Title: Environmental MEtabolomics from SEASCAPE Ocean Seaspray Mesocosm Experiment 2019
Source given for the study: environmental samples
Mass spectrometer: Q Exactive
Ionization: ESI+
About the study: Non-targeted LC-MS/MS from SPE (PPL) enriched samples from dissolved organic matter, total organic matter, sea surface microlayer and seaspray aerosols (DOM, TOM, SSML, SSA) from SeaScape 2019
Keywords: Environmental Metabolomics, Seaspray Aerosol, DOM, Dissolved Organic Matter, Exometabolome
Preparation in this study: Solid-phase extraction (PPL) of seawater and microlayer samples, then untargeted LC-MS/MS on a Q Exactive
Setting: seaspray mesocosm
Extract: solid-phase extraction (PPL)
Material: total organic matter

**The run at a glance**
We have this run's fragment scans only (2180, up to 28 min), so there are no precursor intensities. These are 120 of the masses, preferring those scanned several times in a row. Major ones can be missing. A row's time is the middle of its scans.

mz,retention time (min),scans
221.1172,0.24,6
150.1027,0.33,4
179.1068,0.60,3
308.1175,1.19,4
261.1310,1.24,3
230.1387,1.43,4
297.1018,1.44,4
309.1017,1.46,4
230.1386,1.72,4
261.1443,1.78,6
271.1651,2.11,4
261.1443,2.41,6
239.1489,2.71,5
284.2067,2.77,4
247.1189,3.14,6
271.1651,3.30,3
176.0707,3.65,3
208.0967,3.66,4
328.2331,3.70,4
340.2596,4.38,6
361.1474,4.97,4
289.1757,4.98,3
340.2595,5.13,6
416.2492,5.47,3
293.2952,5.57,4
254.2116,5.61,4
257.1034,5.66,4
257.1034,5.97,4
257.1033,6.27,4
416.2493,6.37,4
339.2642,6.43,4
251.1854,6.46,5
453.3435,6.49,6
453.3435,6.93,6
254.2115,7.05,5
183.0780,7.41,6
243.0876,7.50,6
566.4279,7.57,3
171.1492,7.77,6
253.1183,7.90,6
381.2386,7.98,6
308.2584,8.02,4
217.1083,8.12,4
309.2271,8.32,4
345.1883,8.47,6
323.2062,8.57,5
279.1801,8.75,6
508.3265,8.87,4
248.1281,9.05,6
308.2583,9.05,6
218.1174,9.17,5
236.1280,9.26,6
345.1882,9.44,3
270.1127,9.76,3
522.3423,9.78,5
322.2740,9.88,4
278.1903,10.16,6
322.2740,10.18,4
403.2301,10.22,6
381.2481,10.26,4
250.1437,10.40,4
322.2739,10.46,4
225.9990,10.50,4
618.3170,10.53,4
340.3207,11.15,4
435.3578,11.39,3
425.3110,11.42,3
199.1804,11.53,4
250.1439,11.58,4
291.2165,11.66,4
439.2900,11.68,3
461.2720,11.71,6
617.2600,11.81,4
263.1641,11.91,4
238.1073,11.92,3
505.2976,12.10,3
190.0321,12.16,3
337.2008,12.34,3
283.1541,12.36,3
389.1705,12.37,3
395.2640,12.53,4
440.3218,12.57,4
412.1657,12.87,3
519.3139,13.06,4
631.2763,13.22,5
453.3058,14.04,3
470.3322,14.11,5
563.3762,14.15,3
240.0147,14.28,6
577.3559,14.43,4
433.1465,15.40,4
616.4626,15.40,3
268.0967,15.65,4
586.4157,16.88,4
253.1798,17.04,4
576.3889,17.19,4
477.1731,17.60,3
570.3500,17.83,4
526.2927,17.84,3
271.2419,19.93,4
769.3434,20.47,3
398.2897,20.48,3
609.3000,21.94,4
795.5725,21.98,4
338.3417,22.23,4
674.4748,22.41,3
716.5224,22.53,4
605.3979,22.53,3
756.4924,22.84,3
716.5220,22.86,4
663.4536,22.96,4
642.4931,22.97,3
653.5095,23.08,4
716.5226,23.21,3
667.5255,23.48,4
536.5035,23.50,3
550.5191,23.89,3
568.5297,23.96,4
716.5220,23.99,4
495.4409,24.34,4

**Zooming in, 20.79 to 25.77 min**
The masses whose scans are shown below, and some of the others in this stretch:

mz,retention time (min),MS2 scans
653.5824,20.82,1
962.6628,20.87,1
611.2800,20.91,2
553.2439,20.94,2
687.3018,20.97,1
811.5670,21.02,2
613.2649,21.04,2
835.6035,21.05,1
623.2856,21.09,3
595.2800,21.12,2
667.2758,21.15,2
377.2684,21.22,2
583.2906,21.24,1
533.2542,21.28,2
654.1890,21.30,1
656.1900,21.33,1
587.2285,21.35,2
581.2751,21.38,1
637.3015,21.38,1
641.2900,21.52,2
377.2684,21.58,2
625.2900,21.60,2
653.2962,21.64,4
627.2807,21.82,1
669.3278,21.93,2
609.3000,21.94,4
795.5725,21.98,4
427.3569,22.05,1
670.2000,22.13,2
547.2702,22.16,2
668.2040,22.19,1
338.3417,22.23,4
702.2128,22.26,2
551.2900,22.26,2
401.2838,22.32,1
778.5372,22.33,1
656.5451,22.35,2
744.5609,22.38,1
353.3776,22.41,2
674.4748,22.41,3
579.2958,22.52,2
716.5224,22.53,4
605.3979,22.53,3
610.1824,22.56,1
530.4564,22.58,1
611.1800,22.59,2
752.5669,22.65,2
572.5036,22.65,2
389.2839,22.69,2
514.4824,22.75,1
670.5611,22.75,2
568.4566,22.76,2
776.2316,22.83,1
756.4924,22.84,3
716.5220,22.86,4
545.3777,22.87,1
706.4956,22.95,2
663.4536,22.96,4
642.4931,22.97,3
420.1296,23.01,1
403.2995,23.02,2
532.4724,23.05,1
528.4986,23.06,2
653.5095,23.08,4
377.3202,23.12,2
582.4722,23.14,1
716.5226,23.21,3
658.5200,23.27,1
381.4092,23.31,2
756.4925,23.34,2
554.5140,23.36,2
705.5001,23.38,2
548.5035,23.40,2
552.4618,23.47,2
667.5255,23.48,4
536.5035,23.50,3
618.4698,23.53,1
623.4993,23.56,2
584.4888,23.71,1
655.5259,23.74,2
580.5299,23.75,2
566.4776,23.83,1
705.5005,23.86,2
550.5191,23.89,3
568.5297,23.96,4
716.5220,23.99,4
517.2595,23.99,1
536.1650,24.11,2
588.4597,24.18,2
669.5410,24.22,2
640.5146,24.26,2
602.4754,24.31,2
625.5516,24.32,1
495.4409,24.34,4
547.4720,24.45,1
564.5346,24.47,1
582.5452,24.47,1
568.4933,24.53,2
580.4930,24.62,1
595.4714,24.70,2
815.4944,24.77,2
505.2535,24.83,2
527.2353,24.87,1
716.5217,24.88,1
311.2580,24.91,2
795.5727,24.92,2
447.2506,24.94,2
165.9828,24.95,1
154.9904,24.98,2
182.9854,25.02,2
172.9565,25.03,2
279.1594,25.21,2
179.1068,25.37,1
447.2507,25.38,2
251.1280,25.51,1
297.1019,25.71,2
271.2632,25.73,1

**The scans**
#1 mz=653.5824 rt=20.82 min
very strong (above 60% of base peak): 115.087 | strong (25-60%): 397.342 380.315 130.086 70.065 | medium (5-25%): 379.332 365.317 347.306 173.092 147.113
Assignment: Likely formula C39H76N2O5 ([M+H]+, ion C39H77N2O5+). Class: Carboxylic acids and derivatives.
Ranked candidates for C39H76N2O5 [M+H]+: CCCCCCCCCCCCCCCC(=O)OC(CCCCCCCCC)CCCCCCCC(=O)NC(CCCN)C(=O)O: 14% | CCCCCCCCCCCCCCCCC(=O)OC(CCCCCCCC)CCCCCCCC(=O)NC(CCCN)C(=O)O: 8% | 5-amino-2-(9-decanoyloxytetracosanoylamino)pentanoic acid, CCCCCCCCCCCCCCCC(CCCCCCCC(=O)NC(CCCN)C(=O)O)OC(=O)CCCCCCCCC: 6% | CCCCCCCCCCCCCCCCC(=O)OC(CCCCCCCCCCCCCC)CC(=O)NC(CCCN)C(=O)O: 5% | 5-amino-2-(9-undecanoyloxytricosanoylamino)pentanoic acid, CCCCCCCCCCCCCCC(CCCCCCCC(=O)NC(CCCN)C(=O)O)OC(=O)CCCCCCCCCC: 4% | none of these: 63%
Fragment ions: 397.342 C23H45N2O3+ | 380.315 C23H42NO3+ | 379.332 C23H43N2O2+ | 365.317 C22H41N2O2+ | 347.306 C22H39N2O+ | 173.092 C7H13N2O3+ | 147.113 C6H15N2O2+ | 130.086 C6H12NO2+ | 115.087 C5H11N2O+ | 70.065 C4H8N+

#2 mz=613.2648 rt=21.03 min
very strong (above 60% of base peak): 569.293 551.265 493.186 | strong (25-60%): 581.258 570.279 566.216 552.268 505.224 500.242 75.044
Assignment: Likely formula C34H36N4O7 ([M+H]+, ion C34H37N4O7+). A better scan would help confirm this.
Fragment ions: 551.265 C33H35N4O4+ (CH2O3 lost) | 493.186 C29H25N4O4+ | 75.044 C3H7O2+

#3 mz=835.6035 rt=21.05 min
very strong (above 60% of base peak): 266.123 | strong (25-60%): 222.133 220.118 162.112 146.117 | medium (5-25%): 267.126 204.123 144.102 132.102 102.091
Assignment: Low-mass fragments fit 162.112 C7H16NO3+, 146.117 C7H16NO2+, 144.102 C7H14NO2+, 132.102 C6H14NO2+, 102.091 C5H12NO+.

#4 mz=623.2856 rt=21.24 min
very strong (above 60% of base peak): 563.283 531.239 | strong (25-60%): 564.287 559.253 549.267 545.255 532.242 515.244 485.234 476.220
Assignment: Likely formula C36H38N4O6 ([M+H]+, ion C36H39N4O6+). Class: Tetrapyrroles and derivatives.
Fragment ions: 545.255 C34H33N4O3+ (C2H6O3 lost) | 531.239 C33H31N4O3+ (C3H8O3 lost) | 485.234 C32H29N4O+

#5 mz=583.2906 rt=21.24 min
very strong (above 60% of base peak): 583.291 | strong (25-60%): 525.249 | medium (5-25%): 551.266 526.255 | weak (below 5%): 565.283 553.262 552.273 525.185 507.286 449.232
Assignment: Best ion formula, uncertain: C34H39N4O5+.
Fragment ions: 583.291 C34H39N4O5+ (precursor) | 551.266 C33H35N4O4+ (CH4O lost) | 525.249 C31H33N4O4+ (C3H6O lost)

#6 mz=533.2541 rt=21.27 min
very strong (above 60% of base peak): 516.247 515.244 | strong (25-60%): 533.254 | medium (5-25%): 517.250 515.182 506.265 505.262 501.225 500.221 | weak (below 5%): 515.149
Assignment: Likely formula C33H32N4O3 ([M+H]+, ion C33H33N4O3+). Class: Tetrapyrroles and derivatives. A better scan would help confirm this.
Fragment ions: 533.254 C33H33N4O3+ (precursor) | 515.244 C33H31N4O2+ (H2O lost)

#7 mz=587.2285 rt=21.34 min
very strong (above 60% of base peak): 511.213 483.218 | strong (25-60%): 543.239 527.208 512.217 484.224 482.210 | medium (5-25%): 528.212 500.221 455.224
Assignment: Best ion formula, uncertain: C35H31N4O5+. A better scan would help confirm this.
Ranked candidates for C35H30N4O5 [M+H]+: C=CC1=C(C)c2cc3[nH]c(c(C=CC(=O)O)c3C)c3c4nc(cc5[nH]c(cc1n2)c(C)c5C=C)C(C)=C4C(=O)C3C(=O)OC: 27% | none of these: 73%
Fragment ions: 543.239 C34H31N4O3+ (CO2 lost) | 527.208 C33H27N4O3+ (C2H4O2 lost) | 511.213 C33H27N4O2+ (C2H4O3 lost) | 455.224 C31H27N4+

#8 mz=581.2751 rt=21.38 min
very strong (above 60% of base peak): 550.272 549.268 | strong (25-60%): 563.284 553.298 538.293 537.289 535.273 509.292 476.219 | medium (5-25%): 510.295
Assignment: Best ion formula, uncertain: C34H37N4O5+. A better scan would help confirm this.

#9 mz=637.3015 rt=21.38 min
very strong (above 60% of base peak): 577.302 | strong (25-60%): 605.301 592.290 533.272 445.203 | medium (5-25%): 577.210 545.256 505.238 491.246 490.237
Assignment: Composition C37H41N4O6+; not identified further. A better scan would help confirm this.

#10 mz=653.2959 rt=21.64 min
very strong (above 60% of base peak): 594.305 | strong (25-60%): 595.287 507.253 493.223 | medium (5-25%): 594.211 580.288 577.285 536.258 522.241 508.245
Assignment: Best ion formula, uncertain: C37H41N4O7+. A better scan would help confirm this.

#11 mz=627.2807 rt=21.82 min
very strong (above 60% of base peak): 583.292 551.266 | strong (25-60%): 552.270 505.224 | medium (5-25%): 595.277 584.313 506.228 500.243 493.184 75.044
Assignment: Precursor loses CO2 to 583.292. Low-mass fragments fit 75.044 C3H7O2+.

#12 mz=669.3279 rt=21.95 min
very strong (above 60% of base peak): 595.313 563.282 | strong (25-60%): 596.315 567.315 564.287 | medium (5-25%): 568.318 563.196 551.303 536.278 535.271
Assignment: Composition C38H45N4O7+; not identified further. A better scan would help confirm this.

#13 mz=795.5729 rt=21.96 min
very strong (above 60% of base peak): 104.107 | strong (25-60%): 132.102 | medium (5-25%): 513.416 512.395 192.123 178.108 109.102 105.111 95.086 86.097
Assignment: Low-mass fragments fit 132.102 C6H14NO2+, 104.107 C5H14NO+, 95.086 C7H11+, 86.097 C5H12N+. Commonly read as 104.107 (choline), though other structures fit.

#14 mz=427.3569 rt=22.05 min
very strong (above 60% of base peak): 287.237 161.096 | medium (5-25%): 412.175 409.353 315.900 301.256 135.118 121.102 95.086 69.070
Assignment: Composition C29H47O2+; not identified further. Class: Steroids and steroid derivatives.
Fragment ions: 287.237 C20H31O+ | 161.096 C11H13O+ | 135.118 C10H15+ | 121.102 C9H13+ | 95.086 C7H11+ | 69.070 C5H9+

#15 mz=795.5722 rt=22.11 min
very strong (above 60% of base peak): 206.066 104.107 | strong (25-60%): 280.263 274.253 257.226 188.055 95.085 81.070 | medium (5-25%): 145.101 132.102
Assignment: Low-mass fragments fit 145.101 C11H13+, 132.102 C6H14NO2+, 104.107 C5H14NO+, 95.085 C7H11+, 81.070 C6H9+. Commonly read as 104.107 (choline), though other structures fit.

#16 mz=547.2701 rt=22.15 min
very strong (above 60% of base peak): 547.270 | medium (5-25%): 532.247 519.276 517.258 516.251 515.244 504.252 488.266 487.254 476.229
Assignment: Best ion formula, uncertain: C34H35N4O3+.

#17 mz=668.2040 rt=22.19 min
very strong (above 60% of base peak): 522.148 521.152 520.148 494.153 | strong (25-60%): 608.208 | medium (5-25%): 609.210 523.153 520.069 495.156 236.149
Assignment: Tentative formulas, best first: C34H33F3N3O6S+, score 0.30.

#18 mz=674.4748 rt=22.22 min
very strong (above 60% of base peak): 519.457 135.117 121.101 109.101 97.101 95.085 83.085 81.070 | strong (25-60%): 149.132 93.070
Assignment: Likely formula C36H68NO8P ([M+H]+, ion C36H69NO8P+). Class: Glycerophospholipids.
Ranked candidates for C36H68NO8P [M+H]+: CCCCC=CCCCCCCCC(=O)OC(COC(=O)CCCCCCCC=CCCCCCC)COP(=O)(O)OCCNC: 11% | CCCCC=CCCCCCCCC(=O)OCC(COP(=O)(O)OCCNC)OC(=O)CCCCCCCC=CCCCCCC: 11% | none of these: 78%
Fragment ions: 149.132 C11H17+ | 135.117 C10H15+ | 121.101 C9H13+ | 109.101 C8H13+ | 97.101 C7H13+ | 95.085 C7H11+ | 93.070 C7H9+ | 83.085 C6H11+ | 81.070 C6H9+

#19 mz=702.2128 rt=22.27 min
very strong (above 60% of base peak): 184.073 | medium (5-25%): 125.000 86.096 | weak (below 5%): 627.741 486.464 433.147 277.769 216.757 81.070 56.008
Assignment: Reads as siloxane background ion. A better scan would help confirm this.

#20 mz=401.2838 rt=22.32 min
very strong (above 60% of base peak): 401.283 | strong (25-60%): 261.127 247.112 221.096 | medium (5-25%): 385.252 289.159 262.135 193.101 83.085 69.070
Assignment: Tentative formulas, best first: C29H37O+, score 0.88. If C29H37O+: fragment formulas: 385.252 C28H33O+, 289.159 C21H21O+, 261.127 C19H17O+, 247.112 C18H15O+, 221.096 C16H13O+, 193.101 C15H13+, 83.085 C6H11+, 69.070 C5H9+.

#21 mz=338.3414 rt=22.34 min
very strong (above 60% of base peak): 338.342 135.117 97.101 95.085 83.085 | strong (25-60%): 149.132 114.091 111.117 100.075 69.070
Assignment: Likely formula C22H43NO ([M+H]+, ion C22H44NO+). Class: Fatty Acyls.
Fragment ions: 338.342 C22H44NO+ (precursor) | 149.132 C11H17+ | 135.117 C10H15+ | 114.091 C6H12NO+ | 111.117 C8H15+ | 100.075 C5H10NO+ | 97.101 C7H13+ | 95.085 C7H11+ | 83.085 C6H11+ | 69.070 C5H9+

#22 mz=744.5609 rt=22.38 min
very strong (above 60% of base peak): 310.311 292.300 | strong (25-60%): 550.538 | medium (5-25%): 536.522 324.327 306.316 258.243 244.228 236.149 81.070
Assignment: Best ion formula, uncertain: C41H78NO10+.
Fragment ions: 324.327 C21H42NO+ | 310.311 C20H40NO+ | 306.316 C21H40N+ | 292.300 C20H38N+ | 258.243 C15H32NO2+ | 244.228 C14H30NO2+ | 236.149 C10H22NO5+ | 81.070 C6H9+

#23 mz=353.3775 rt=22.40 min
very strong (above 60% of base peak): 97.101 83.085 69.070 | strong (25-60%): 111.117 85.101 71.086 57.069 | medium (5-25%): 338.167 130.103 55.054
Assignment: Tentatively the lipid FOH 24:1 (C24H48O, [M+H]+).
Fragment ions: 111.117 C8H15+ | 97.101 C7H13+ | 85.101 C6H13+ | 83.085 C6H11+ | 71.086 C5H11+ | 69.070 C5H9+ | 57.069 C4H9+ | 55.054 C4H7+

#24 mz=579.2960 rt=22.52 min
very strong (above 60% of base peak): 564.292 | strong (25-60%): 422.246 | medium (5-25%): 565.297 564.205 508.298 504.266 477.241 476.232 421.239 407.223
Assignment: Composition C35H39N4O4+; not identified further. A better scan would help confirm this. Some main peaks are unassigned, so the spectrum may be mixed.

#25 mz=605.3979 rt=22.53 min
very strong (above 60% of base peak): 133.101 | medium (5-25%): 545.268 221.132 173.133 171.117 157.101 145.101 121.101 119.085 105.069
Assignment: Best ion formula, uncertain: C42H53O3+.
Fragment ions: 221.132 C17H17+ | 173.133 C13H17+ | 171.117 C13H15+ | 157.101 C12H13+ | 145.101 C11H13+ | 133.101 C10H13+ | 121.101 C9H13+ | 119.085 C9H11+ | 105.069 C8H9+

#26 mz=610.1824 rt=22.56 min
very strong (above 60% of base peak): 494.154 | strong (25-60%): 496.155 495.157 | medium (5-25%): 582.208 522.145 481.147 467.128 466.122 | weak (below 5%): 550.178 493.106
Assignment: Reads as siloxane background ion. A better scan would help confirm this.

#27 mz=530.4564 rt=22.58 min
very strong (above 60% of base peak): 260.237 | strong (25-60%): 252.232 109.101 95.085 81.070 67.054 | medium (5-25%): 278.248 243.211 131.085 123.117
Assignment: Likely formula C34H59NO3 ([M+H]+, ion C34H60NO3+). Class: Fatty Acyls.
Fragment ions: 278.248 C18H32NO+ | 260.237 C18H30N+ | 252.232 C16H30NO+ | 243.211 C18H27+ | 131.085 C10H11+ | 123.117 C9H15+ | 109.101 C8H13+ | 95.085 C7H11+ | 81.070 C6H9+ | 67.054 C5H7+

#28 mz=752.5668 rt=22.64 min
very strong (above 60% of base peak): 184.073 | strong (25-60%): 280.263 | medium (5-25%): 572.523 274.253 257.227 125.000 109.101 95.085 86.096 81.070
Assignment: Low-mass fragments fit 109.101 C8H13+, 95.085 C7H11+, 86.096 C5H12N+, 81.070 C6H9+.

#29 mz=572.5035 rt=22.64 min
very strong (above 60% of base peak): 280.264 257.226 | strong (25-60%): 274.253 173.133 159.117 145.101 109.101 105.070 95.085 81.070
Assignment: Best ion formula, uncertain: C37H66NO3+.
Fragment ions: 280.264 C18H34NO+ | 274.253 C19H32N+ | 257.226 C19H29+ | 173.133 C13H17+ | 159.117 C12H15+ | 145.101 C11H13+ | 109.101 C8H13+ | 105.070 C8H9+ | 95.085 C7H11+ | 81.070 C6H9+

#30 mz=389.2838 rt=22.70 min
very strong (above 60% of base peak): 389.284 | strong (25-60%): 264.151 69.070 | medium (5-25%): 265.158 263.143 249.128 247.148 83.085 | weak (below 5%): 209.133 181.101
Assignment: Tentative formulas, best first: C28H37O+, score 0.89. If C28H37O+: assigned product ions: 265.158 C19H21O+, 263.143 C19H19O+, 249.128 C18H17O+, 247.148 C19H19+, 209.133 C16H17+, 181.101 C14H13+, 83.085 C6H11+, 69.070 C5H9+.

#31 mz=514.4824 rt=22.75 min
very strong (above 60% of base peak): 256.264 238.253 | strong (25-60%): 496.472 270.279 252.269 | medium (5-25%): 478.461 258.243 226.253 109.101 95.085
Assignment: Tentatively the lipid Cer 31:0;O3 (C31H63NO4, [M+H]+).
Fragment ions: 496.472 C31H62NO3+ (H2O lost) | 478.461 C31H60NO2+ (2 H2O lost) | 270.279 C17H36NO+ | 258.243 C15H32NO2+ | 256.264 C16H34NO+ | 252.269 C17H34N+ | 238.253 C16H32N+ | 226.253 C15H32N+ | 109.101 C8H13+ | 95.085 C7H11+

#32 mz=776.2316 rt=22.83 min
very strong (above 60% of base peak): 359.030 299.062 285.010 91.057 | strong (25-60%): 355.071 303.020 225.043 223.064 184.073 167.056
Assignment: Reads as siloxane background ion.

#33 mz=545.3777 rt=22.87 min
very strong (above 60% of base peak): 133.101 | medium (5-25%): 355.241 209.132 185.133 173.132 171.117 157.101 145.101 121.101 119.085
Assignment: Likely formula C40H48O ([M+H]+, ion C40H49O+). Class: Prenol lipids.
Fragment ions: 355.241 C27H31+ | 209.132 C16H17+ | 185.133 C14H17+ | 173.132 C13H17+ | 171.117 C13H15+ | 157.101 C12H13+ | 145.101 C11H13+ | 133.101 C10H13+ | 121.101 C9H13+ | 119.085 C9H11+

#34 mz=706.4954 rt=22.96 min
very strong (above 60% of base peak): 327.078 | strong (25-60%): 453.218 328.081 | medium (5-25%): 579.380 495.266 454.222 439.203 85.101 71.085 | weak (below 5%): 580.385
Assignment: Low-mass fragments fit 85.101 C6H13+, 71.085 C5H11+.

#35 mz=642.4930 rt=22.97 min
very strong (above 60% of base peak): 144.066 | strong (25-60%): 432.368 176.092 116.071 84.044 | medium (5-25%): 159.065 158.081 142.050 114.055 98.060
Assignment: Best ion formula, uncertain: C36H68NO8+.
Fragment ions: 432.368 C24H50NO5+ | 176.092 C7H14NO4+ | 159.065 C7H11O4+ | 158.081 C7H12NO3+

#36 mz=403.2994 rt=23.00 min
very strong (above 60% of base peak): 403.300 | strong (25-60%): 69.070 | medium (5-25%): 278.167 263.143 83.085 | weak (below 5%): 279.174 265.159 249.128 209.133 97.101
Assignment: Tentative formulas, best first: C29H39O+, score 0.89. If C29H39O+: fragments: 279.174 C20H23O+, 265.159 C19H21O+, 263.143 C19H19O+, 249.128 C18H17O+, 209.133 C16H17+, 97.101 C7H13+, 83.085 C6H11+, 69.070 C5H9+.

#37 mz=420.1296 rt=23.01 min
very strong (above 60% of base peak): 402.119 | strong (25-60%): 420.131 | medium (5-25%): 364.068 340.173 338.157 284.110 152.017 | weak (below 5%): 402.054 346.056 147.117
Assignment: Likely formula C21H25NO4S2 ([M+H]+, ion C21H26NO4S2+).
Fragment ions: 420.131 C21H26NO4S2+ (precursor) | 402.119 C21H24NO3S2+ (H2O lost) | 340.173 C21H26NOS+ (SO3 lost) | 338.157 C21H24NOS+ (H2O3S lost) | 284.110 C17H18NOS+ | 152.017 C7H6NOS+

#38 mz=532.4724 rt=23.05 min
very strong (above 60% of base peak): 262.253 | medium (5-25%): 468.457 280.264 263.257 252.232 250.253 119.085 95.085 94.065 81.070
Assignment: Tentatively the lipid Cer 34:4;O2 (C34H61NO3, [M+H]+).
Fragment ions: 468.457 C33H58N+ (CH2O2 + H2O lost) | 280.264 C18H34NO+ | 262.253 C18H32N+ | 252.232 C16H30NO+ | 250.253 C17H32N+ | 119.085 C9H11+ | 95.085 C7H11+ | 94.065 C6H8N+ | 81.070 C6H9+

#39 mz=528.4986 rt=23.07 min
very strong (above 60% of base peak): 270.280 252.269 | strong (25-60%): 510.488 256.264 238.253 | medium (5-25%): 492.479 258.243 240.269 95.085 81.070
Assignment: Likely formula C32H65NO4 ([M+H]+, ion C32H66NO4+). Class: Sphingolipids.
Fragment ions: 510.488 C32H64NO3+ (H2O lost) | 492.479 C32H62NO2+ (2 H2O lost) | 270.280 C17H36NO+ | 258.243 C15H32NO2+ | 256.264 C16H34NO+ | 252.269 C17H34N+ | 240.269 C16H34N+ | 238.253 C16H32N+ | 95.085 C7H11+ | 81.070 C6H9+

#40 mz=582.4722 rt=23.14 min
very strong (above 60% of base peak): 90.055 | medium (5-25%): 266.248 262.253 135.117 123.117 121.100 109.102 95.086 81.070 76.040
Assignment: Likely formula C34H63NO6 ([M+H]+, ion C34H64NO6+).
Fragment ions: 266.248 C17H32NO+ | 262.253 C18H32N+ | 135.117 C10H15+ | 123.117 C9H15+ | 121.100 C9H13+ | 109.102 C8H13+ | 95.086 C7H11+ | 90.055 C3H8NO2+ | 81.070 C6H9+ | 76.040 C2H6NO2+

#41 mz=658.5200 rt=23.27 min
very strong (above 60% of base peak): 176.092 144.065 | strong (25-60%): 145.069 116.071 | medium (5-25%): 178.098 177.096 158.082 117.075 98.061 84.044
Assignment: Low-mass fragments fit 144.065 C6H10NO3+, 116.071 C5H10NO2+, 84.044 C4H6NO+. Commonly read as 84.044 (glutamate or glutamine fragment), though other structures fit.

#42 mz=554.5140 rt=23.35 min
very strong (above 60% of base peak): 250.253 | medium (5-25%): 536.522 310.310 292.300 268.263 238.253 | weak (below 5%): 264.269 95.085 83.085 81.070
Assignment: Composition C34H68NO4+; not identified further.
Fragment ions: 310.310 C20H40NO+ | 292.300 C20H38N+ | 268.263 C17H34NO+ | 250.253 C17H32N+ | 238.253 C16H32N+ | 95.085 C7H11+ | 81.070 C6H9+

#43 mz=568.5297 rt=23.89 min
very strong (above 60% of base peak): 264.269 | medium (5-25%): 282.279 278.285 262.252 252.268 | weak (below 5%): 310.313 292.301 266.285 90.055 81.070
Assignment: Likely formula C35H69NO4 ([M+H]+, ion C35H70NO4+). Class: Sphingolipids.
Ranked candidates for C35H69NO4 [M+H]+: CCCCCCCCCCCCCC=CC(O)C(CO)NC(=O)CCCCCCCCCCCCCCCOC: 20% | none of these: 80%
Fragment ions: 282.279 C18H36NO+ | 264.269 C18H34N+ | 252.268 C17H34N+

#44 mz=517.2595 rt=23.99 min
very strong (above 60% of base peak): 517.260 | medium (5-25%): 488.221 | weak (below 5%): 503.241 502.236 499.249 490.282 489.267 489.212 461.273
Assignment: Best ion formula, uncertain: C33H33N4O2+. Class: Tetrapyrroles and derivatives.
Ranked candidates for C33H32N4O2 [M+H]+: C=Cc1c(C)c2cc3nc4c5c6[nH]c(cc7nc(cc1[nH]2)C(C)=C7CC)c(C)c6C(=O)C5=C(O)CCC4C3C: 44% | none of these: 56%
Fragment ions: 517.260 C33H33N4O2+ (precursor) | 502.236 C32H30N4O2+• | 499.249 C33H31N4O+ (H2O lost) | 488.221 C31H28N4O2+•

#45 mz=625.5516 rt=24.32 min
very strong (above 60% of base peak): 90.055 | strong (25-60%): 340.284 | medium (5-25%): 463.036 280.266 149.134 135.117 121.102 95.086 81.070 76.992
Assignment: Likely formula C37H69NO5 ([M+NH4]+, ion C37H73N2O5+). Class: Carboxylic acids and derivatives.
Ranked candidates for C37H69NO5 [M+NH4]+: COC(=O)CNC(=O)CC(CCCCCCCCCCCC(C)C)OC(=O)CCC=CCCCCCCCCCC(C)C (in silico): 17% | none of these: 83%
Fragment ions: 340.284 C20H38NO3+ | 135.117 C10H15+ | 121.102 C9H13+ | 95.086 C7H11+ | 90.055 C3H8NO2+ | 81.070 C6H9+

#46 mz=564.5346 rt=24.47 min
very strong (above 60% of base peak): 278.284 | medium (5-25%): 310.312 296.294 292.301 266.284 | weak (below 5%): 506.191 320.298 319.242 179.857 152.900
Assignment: Tentatively the lipid Cer 36:1;O3 (C36H71NO4, [M+H-H2O]+). This ion alone may not settle the call.
Fragment ions: 296.294 C19H38NO+ | 292.301 C20H38N+ | 278.284 C19H36N+ | 266.284 C18H36N+

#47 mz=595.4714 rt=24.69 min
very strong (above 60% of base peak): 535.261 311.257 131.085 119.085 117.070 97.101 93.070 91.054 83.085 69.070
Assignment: Composition C39H63O4+; not identified further. Class: Glycerolipids.
Fragment ions: 311.257 C19H35O3+ | 131.085 C10H11+ | 119.085 C9H11+ | 117.070 C9H9+ | 97.101 C7H13+ | 93.070 C7H9+ | 91.054 C7H7+ | 83.085 C6H11+ | 69.070 C5H9+

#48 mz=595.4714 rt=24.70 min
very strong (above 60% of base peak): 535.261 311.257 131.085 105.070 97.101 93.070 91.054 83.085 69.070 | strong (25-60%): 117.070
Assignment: Best ion formula, uncertain: C39H63O4+.
Fragment ions: 311.257 C19H35O3+ | 131.085 C10H11+ | 117.070 C9H9+ | 105.070 C8H9+ | 97.101 C7H13+ | 93.070 C7H9+ | 91.054 C7H7+ | 83.085 C6H11+ | 69.070 C5H9+

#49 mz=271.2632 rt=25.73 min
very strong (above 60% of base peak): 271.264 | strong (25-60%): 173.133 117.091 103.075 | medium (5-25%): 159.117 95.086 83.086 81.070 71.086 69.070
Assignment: Composition C17H35O2+; not identified further.

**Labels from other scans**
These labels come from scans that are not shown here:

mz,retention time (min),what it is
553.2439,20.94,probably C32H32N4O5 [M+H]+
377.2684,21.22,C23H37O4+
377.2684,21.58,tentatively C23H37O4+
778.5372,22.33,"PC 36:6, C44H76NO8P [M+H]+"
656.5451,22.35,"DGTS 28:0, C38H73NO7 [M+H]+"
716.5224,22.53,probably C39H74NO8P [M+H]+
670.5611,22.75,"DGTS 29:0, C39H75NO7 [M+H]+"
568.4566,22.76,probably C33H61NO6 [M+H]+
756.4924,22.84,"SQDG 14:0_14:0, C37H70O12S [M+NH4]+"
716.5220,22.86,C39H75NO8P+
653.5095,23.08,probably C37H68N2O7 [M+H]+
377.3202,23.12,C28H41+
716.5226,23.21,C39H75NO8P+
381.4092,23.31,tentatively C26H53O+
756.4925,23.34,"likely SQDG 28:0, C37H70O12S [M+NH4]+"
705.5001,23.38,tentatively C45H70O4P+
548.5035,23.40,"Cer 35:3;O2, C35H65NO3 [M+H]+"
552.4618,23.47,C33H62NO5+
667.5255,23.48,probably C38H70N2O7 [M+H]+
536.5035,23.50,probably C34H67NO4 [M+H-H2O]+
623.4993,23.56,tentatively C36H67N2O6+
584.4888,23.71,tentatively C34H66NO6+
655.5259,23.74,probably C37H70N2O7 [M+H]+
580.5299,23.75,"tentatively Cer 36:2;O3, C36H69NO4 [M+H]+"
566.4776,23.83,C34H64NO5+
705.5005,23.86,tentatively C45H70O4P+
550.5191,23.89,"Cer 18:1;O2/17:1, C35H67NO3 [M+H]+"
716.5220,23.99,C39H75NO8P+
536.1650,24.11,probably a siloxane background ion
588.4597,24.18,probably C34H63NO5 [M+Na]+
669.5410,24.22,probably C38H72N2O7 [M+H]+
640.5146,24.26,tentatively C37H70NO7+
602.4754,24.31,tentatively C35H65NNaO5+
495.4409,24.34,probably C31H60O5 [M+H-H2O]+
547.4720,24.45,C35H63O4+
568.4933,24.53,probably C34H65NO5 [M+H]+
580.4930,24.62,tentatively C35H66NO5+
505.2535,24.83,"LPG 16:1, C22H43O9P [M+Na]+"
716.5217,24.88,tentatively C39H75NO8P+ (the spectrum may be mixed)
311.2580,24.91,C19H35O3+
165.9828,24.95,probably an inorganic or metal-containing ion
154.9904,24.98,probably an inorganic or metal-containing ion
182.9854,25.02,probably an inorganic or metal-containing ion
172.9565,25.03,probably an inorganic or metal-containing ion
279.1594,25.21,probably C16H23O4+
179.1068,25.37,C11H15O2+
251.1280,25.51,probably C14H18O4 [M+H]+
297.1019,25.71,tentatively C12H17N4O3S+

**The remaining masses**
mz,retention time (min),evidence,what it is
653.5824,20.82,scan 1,probably C39H76N2O5 [M+H]+
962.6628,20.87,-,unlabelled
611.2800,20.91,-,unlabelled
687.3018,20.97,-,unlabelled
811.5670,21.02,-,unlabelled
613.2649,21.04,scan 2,probably C34H36N4O7 [M+H]+
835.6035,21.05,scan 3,unlabelled
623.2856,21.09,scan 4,probably C36H38N4O6 [M+H]+
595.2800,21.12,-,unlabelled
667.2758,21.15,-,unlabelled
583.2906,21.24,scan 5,tentatively C34H39N4O5+
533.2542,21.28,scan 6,probably C33H32N4O3 [M+H]+
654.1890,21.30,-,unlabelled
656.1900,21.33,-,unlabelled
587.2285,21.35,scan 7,tentatively C35H31N4O5+
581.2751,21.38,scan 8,tentatively C34H37N4O5+
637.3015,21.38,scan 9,probably C37H41N4O6+
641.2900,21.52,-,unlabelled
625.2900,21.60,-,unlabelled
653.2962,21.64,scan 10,tentatively C37H41N4O7+
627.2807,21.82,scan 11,unlabelled
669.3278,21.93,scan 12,probably C38H45N4O7+
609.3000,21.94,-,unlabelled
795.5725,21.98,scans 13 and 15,unlabelled
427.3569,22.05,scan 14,C29H47O2+
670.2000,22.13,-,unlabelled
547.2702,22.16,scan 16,tentatively C34H35N4O3+
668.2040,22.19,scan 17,unlabelled
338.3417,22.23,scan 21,probably C22H43NO [M+H]+
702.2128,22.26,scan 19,probably a siloxane background ion
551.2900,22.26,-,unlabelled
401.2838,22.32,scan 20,unlabelled
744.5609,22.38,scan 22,tentatively C41H78NO10+
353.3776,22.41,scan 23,"tentatively FOH 24:1, C24H48O [M+H]+"
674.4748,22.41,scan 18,probably C36H68NO8P [M+H]+
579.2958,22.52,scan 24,probably C35H39N4O4+ (the spectrum may be mixed)
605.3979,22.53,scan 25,tentatively C42H53O3+
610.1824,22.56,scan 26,probably a siloxane background ion
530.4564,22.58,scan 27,probably C34H59NO3 [M+H]+
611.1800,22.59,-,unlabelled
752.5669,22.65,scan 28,unlabelled
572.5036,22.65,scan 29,tentatively C37H66NO3+
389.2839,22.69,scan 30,unlabelled
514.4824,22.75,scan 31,"tentatively Cer 31:0;O3, C31H63NO4 [M+H]+"
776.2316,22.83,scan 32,probably a siloxane background ion
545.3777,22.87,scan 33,probably C40H48O [M+H]+
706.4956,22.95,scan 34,unlabelled
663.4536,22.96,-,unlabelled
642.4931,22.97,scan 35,tentatively C36H68NO8+
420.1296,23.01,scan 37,probably C21H25NO4S2 [M+H]+
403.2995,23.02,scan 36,unlabelled
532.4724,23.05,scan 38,"tentatively Cer 34:4;O2, C34H61NO3 [M+H]+"
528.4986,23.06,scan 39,probably C32H65NO4 [M+H]+
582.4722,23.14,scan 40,probably C34H63NO6 [M+H]+
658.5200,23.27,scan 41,unlabelled
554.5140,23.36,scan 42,C34H68NO4+
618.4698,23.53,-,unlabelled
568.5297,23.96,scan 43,probably C35H69NO4 [M+H]+
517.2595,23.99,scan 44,tentatively C33H33N4O2+
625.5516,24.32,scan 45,probably C37H69NO5 [M+NH4]+
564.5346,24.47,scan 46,"tentatively Cer 36:1;O3, C36H71NO4 [M+H-H2O]+"
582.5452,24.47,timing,probably [M+H]+ of the molecule that gives 564.5346 (tentatively Cer 36:1;O3)
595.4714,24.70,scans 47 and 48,C39H63O4+
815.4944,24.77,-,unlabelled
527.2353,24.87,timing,probably [M+2Na-H]+ of the molecule that gives 505.2535 (LPG 16:1)
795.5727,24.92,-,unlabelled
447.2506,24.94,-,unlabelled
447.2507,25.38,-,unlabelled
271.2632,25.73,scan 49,probably C17H35O2+

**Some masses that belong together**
- At 24.47 min, 2 masses probably come from one molecule, tentatively Cer 36:1;O3 (C36H71NO4): 564.5346 [M+H-H2O]+ and 582.5452 [M+H]+.
- At 24.83 min, 2 masses probably come from one molecule, LPG 16:1 (C22H43O9P): 505.2535 [M+Na]+ and 527.2353 [M+2Na-H]+.